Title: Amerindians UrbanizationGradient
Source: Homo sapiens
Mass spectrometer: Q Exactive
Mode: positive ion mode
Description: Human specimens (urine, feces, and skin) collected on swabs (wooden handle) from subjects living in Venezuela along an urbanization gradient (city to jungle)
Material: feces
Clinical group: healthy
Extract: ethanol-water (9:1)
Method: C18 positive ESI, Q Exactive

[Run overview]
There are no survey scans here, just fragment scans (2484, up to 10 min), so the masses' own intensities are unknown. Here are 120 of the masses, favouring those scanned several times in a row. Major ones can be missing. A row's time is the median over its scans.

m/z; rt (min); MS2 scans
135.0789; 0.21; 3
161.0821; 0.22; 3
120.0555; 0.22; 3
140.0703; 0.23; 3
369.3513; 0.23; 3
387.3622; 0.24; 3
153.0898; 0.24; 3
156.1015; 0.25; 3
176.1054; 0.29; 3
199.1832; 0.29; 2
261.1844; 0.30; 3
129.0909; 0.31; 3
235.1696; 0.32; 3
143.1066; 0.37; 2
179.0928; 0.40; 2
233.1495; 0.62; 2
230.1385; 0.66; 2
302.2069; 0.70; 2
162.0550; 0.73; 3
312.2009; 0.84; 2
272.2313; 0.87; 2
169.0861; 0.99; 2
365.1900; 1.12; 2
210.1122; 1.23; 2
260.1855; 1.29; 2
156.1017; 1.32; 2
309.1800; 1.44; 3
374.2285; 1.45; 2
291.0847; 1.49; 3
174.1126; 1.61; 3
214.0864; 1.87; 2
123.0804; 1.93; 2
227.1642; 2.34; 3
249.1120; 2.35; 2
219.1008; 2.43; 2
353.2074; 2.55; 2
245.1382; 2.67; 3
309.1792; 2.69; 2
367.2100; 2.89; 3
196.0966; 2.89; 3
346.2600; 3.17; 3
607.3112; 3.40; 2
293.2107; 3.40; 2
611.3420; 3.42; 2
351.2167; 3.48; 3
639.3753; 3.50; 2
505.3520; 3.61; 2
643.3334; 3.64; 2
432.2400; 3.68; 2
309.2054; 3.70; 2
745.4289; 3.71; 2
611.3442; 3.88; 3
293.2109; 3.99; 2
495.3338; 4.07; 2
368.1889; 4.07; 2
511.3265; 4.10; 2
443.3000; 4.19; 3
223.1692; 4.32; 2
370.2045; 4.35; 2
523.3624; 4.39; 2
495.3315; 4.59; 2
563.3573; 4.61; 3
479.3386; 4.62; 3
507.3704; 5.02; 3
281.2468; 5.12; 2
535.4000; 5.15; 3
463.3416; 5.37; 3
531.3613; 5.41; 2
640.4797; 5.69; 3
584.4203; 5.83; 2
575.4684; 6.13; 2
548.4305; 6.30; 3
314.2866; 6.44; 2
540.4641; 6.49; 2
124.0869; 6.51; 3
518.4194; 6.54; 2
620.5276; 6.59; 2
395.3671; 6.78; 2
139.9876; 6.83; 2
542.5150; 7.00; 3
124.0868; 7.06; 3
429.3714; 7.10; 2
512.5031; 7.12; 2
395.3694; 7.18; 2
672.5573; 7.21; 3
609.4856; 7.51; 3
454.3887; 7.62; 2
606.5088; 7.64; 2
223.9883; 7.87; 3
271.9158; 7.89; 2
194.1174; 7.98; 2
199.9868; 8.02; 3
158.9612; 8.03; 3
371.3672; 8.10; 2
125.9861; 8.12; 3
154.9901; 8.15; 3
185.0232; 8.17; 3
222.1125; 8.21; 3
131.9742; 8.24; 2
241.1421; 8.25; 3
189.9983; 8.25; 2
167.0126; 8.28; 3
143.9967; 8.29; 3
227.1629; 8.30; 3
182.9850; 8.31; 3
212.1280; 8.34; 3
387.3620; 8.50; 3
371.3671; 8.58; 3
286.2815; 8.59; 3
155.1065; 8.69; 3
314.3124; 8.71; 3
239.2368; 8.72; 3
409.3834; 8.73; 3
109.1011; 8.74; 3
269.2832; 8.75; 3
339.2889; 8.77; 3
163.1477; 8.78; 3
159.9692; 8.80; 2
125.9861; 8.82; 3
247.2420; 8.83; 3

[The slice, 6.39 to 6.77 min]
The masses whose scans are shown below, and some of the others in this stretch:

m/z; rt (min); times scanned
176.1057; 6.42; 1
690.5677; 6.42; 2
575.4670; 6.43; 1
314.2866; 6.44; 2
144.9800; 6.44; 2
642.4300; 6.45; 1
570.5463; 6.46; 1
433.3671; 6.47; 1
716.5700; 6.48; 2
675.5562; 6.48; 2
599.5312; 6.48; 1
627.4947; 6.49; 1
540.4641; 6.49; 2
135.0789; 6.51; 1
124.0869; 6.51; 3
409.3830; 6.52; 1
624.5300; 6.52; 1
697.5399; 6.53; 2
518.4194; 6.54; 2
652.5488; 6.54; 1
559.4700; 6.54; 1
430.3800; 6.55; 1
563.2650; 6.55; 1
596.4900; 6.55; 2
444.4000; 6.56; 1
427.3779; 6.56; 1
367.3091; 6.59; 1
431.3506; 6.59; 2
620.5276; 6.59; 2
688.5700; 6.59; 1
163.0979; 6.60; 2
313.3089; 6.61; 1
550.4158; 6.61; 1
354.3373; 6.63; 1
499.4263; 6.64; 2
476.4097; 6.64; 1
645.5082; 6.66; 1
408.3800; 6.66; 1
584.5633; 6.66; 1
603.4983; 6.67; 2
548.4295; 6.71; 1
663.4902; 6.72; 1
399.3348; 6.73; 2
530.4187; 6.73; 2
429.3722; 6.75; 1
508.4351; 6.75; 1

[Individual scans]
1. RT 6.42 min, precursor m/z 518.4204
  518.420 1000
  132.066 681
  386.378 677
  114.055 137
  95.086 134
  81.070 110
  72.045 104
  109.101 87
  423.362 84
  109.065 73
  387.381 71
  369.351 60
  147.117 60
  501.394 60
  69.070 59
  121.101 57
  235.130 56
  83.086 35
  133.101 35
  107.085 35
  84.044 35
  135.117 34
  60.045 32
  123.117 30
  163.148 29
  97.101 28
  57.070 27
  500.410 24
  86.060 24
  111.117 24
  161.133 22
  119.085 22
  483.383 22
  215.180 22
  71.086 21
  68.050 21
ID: Fragment formulas: 386.378 C27H48N+, 132.066 C5H10NO3+, 114.055 C5H8NO2+. Ion C32H56NO4+, likely [M+H]+ of C32H55NO4; structure open. Estimated probability 0.81. Class: Steroids and steroid derivatives.

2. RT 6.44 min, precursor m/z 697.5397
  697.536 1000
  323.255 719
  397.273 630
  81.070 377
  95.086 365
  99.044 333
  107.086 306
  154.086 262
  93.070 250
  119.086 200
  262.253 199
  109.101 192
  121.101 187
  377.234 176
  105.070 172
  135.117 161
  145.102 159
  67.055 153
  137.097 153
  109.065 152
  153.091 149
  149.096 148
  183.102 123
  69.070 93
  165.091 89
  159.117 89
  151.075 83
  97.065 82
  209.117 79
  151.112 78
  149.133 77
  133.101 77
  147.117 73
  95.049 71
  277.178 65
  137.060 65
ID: Fragment formulas: 397.273 C26H37O3+, 81.070 C6H9+. Ion formula probably C44H73O6+. Estimated probability 0.53.

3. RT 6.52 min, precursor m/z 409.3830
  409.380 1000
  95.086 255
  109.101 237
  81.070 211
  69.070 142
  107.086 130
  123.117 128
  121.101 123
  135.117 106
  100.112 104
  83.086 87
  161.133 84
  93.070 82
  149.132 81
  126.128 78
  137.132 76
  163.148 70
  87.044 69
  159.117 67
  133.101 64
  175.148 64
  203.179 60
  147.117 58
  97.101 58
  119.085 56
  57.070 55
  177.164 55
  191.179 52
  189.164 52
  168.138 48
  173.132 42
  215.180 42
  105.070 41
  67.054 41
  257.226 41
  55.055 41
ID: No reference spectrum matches. No formula scored well. By mass alone: 109.101 C8H13+, 107.086 C8H11+, 95.086 C7H11+, 81.070 C6H9+, 69.070 C5H9+.

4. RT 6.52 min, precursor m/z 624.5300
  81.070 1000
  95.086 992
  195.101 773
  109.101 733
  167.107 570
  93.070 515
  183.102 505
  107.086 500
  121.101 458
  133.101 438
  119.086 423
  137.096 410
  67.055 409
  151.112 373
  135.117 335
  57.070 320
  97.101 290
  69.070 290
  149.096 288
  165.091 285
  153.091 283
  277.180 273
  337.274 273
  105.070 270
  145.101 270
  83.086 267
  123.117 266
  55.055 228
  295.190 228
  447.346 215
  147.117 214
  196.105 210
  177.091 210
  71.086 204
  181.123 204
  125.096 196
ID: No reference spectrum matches. Candidate ion formulas, none certain: C41H70NO3+, score 0.21. By mass alone: 109.101 C8H13+, 107.086 C8H11+, 95.086 C7H11+, 93.070 C7H9+, 81.070 C6H9+.

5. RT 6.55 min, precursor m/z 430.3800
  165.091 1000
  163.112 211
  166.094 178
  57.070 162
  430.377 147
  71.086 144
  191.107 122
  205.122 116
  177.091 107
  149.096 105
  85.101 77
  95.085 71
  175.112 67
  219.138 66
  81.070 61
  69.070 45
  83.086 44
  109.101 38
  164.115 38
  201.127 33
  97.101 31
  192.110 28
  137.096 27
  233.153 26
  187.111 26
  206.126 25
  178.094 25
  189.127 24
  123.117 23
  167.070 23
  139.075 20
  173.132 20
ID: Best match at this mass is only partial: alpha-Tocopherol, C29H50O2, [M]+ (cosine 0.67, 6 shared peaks). Candidate ion formulas, none certain: C27H48N3O+, score 0.12. By mass alone: 95.085 C7H11+, 85.101 C6H13+, 81.070 C6H9+, 71.086 C5H11+, 57.070 C4H9+.

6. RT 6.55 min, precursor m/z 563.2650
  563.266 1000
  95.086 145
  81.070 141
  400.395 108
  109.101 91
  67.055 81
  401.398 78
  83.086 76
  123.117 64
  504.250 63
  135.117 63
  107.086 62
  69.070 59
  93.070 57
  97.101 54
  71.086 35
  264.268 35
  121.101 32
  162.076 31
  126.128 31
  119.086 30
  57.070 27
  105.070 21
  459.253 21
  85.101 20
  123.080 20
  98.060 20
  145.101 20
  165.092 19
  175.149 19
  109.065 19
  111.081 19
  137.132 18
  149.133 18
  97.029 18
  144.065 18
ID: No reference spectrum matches. No formula scored well. By mass alone: 109.101 C8H13+, 95.086 C7H11+, 83.086 C6H11+, 81.070 C6H9+, 67.055 C5H7+.

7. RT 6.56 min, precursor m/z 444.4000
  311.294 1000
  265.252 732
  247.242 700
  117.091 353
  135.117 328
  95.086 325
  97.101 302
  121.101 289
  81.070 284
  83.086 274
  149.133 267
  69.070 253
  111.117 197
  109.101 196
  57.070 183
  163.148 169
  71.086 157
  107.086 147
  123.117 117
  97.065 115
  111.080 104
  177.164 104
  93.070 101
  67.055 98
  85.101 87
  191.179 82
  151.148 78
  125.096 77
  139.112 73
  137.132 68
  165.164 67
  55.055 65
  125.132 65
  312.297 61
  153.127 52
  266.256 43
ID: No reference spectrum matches. No formula scored well. By mass alone: 149.133 C11H17+, 97.101 C7H13+, 95.086 C7H11+, 83.086 C6H11+, 81.070 C6H9+.

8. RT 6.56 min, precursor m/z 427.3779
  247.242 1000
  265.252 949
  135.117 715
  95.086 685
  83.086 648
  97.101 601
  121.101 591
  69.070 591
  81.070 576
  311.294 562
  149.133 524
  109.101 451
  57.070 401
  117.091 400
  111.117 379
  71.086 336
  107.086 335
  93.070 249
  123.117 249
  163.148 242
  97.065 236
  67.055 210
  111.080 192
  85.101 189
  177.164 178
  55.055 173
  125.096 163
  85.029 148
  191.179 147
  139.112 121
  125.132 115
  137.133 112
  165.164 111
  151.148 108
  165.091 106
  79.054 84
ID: Peaks explained: 265.252 C18H33O+, 97.101 C7H13+, 95.086 C7H11+, 83.086 C6H11+, 81.070 C6H9+, 69.070 C5H9+. Ion C26H51O4+, likely [M+H]+ of C26H50O4; structure open. Estimated probability 0.97. Class: Fatty Acyls.

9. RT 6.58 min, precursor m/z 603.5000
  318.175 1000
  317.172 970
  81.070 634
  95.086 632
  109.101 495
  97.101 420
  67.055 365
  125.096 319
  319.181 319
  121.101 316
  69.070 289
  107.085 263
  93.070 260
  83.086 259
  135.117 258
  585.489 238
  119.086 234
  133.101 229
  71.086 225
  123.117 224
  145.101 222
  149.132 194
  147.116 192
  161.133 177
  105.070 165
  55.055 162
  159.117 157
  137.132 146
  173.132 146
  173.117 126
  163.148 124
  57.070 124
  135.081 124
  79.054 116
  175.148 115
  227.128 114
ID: Assigned ions: 109.101 C8H13+, 97.101 C7H13+, 95.086 C7H11+, 81.070 C6H9+. Ion formula probably C38H67O5+. Estimated probability 0.78.

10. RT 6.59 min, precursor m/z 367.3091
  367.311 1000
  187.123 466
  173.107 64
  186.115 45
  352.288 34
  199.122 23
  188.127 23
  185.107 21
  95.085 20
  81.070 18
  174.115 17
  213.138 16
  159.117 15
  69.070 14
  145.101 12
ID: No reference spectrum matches. Candidate ion formulas, none certain: C25H39N2+, score 0.33.

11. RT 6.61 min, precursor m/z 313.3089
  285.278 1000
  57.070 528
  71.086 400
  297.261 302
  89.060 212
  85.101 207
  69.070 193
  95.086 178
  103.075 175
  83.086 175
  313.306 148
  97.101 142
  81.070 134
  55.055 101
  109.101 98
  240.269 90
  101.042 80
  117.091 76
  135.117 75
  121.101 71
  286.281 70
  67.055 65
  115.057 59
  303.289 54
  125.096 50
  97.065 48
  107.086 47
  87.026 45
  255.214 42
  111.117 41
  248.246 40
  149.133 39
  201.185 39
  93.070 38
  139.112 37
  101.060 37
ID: Peaks explained: 285.278 C18H37O2+, 95.086 C7H11+, 85.101 C6H13+, 71.086 C5H11+, 69.070 C5H9+, 57.070 C4H9+. The ion is C20H41O2+. Estimated probability 1.00. Class: Fatty Acyls.

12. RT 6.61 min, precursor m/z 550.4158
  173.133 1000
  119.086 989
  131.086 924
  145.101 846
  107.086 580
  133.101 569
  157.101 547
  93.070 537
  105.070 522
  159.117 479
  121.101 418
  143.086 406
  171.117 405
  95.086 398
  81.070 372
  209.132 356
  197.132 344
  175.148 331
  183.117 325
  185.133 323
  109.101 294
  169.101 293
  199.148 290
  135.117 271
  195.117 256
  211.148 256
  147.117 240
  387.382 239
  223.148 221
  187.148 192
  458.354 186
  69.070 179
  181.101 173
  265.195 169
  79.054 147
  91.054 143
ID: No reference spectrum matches. No formula scored well. By mass alone: 173.133 C13H17+, 145.101 C11H13+, 131.086 C10H11+, 119.086 C9H11+, 107.086 C8H11+.

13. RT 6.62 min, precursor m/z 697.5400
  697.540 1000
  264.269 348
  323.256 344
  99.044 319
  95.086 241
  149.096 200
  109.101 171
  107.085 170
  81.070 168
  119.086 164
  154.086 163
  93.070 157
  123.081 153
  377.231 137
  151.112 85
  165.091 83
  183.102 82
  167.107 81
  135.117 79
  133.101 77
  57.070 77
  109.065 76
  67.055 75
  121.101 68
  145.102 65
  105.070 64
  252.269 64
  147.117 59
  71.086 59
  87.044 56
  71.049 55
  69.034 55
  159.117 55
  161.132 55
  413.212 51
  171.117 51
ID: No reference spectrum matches. No formula scored well. By mass alone: 119.086 C9H11+, 109.101 C8H13+, 107.085 C8H11+, 95.086 C7H11+, 81.070 C6H9+.

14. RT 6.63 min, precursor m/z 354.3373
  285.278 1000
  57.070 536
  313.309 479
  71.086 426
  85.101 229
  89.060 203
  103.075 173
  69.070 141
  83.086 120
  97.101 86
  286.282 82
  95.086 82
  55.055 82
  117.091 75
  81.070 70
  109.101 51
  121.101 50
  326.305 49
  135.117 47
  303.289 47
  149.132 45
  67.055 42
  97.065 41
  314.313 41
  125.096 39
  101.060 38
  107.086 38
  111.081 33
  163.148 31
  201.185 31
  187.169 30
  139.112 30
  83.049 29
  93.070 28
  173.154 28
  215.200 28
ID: Ion formula probably C22H44NO2+. This ion alone may not settle the call. Estimated probability 0.80.

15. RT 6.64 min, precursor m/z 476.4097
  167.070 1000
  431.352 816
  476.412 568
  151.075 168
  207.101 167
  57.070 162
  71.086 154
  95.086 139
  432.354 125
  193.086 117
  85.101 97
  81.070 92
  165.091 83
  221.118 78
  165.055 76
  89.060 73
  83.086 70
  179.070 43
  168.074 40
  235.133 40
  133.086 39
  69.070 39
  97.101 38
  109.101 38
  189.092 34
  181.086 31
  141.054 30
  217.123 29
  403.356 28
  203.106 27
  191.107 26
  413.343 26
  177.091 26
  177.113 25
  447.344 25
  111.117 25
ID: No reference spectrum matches. Candidate ion formulas, none certain: C30H54NO3+, score 0.73. Top candidate: [M+H]+ of C30H53NO3. Under C30H54NO3+: fragments: 431.352 C28H47O3+, 167.070 C9H11O3+, 151.075 C9H11O2+. Losses from the precursor: C2H7N to 431.352.

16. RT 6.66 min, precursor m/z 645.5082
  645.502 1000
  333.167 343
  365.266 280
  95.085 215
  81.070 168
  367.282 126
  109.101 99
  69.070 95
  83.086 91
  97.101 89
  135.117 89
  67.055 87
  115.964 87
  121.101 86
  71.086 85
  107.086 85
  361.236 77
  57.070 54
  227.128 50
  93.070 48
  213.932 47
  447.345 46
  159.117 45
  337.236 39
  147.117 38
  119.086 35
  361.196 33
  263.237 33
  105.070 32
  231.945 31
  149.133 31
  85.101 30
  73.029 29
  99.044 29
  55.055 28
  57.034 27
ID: Ion formula probably C38H70NaO6+. This ion alone may not settle the call. Estimated probability 0.60.

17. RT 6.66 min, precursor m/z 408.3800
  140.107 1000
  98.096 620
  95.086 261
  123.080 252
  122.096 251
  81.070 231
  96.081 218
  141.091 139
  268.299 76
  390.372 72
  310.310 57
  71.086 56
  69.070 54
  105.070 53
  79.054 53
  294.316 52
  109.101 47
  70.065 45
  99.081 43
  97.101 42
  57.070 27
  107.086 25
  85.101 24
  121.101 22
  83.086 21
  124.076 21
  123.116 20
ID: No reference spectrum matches. Candidate ion formulas, none certain: C26H50NO2+, score 0.80. Under C26H50NO2+: assigned ions: 140.107 C8H14NO+, 98.096 C6H12N+, 95.086 C7H11+.

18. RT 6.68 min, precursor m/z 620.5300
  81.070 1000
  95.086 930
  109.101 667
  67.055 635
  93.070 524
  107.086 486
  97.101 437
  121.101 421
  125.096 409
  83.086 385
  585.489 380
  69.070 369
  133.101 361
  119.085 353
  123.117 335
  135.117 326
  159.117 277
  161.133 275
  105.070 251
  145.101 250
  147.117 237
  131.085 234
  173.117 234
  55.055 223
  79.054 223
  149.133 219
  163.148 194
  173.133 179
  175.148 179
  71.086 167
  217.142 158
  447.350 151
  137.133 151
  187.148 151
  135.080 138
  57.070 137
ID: Fragment formulas: 109.101 C8H13+, 95.086 C7H11+, 81.070 C6H9+. Ion formula probably C38H70NO5+. Estimated probability 0.53.

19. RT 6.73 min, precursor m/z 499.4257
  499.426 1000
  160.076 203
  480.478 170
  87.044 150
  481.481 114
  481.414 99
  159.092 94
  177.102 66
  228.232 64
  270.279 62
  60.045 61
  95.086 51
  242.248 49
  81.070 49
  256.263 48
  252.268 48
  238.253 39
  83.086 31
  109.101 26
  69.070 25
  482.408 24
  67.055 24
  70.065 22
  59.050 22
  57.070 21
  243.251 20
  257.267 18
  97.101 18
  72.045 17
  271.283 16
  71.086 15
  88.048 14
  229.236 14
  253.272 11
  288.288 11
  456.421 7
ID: Ion C32H55N2O2+, likely [M+H]+ of C32H54N2O2; structure open. This scan alone may not settle the call. Estimated probability 0.79.
Chance of each structure for C32H54N2O2 [M+H]+:
- N-behenoyl-5-hydroxytryptamide, CCCCCCCCCCCCCCCCCCCCCC(=O)NCCc1c[nH]c2ccc(O)cc12: 0.31
- something else: 0.69

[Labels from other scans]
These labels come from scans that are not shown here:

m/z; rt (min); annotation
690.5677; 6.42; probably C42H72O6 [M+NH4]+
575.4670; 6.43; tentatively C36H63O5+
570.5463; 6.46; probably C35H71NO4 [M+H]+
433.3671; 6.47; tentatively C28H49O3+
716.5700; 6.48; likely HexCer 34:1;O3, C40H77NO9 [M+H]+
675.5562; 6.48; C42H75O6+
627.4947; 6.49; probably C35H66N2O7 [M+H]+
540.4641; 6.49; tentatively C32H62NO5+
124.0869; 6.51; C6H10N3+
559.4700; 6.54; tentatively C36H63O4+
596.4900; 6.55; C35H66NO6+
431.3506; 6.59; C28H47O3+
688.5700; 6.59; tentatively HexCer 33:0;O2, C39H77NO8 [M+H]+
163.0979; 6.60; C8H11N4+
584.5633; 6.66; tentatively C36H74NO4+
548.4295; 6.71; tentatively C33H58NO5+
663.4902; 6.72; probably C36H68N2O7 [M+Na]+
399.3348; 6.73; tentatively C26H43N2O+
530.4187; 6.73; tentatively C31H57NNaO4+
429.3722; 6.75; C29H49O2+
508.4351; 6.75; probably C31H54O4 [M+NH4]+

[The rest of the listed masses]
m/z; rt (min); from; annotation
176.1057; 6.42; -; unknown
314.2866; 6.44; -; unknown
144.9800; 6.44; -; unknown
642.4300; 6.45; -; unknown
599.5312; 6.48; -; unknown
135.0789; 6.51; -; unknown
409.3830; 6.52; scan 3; unknown
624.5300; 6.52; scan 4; unknown
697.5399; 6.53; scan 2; tentatively C44H73O6+
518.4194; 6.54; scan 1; probably C32H55NO4 [M+H]+
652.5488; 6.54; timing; probably [M+H-2H2O]+ of the molecule that gives 688.5700 (tentatively HexCer 33:0;O2)
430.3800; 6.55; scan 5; unknown
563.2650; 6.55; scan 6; unknown
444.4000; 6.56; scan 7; unknown
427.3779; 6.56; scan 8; probably C26H50O4 [M+H]+
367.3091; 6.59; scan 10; unknown
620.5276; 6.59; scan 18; tentatively C38H70NO5+
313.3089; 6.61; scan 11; C20H41O2+
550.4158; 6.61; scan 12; unknown
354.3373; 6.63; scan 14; tentatively C22H44NO2+
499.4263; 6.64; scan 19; probably C32H54N2O2 [M+H]+
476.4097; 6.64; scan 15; unknown
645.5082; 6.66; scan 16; tentatively C38H70NaO6+
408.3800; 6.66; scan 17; unknown
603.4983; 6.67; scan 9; tentatively C38H67O5+

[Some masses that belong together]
- At 6.59 min, 2 masses probably come from one molecule, tentatively HexCer 33:0;O2 (C39H77NO8): 688.5700 [M+H]+ and 652.5488 [M+H-2H2O]+.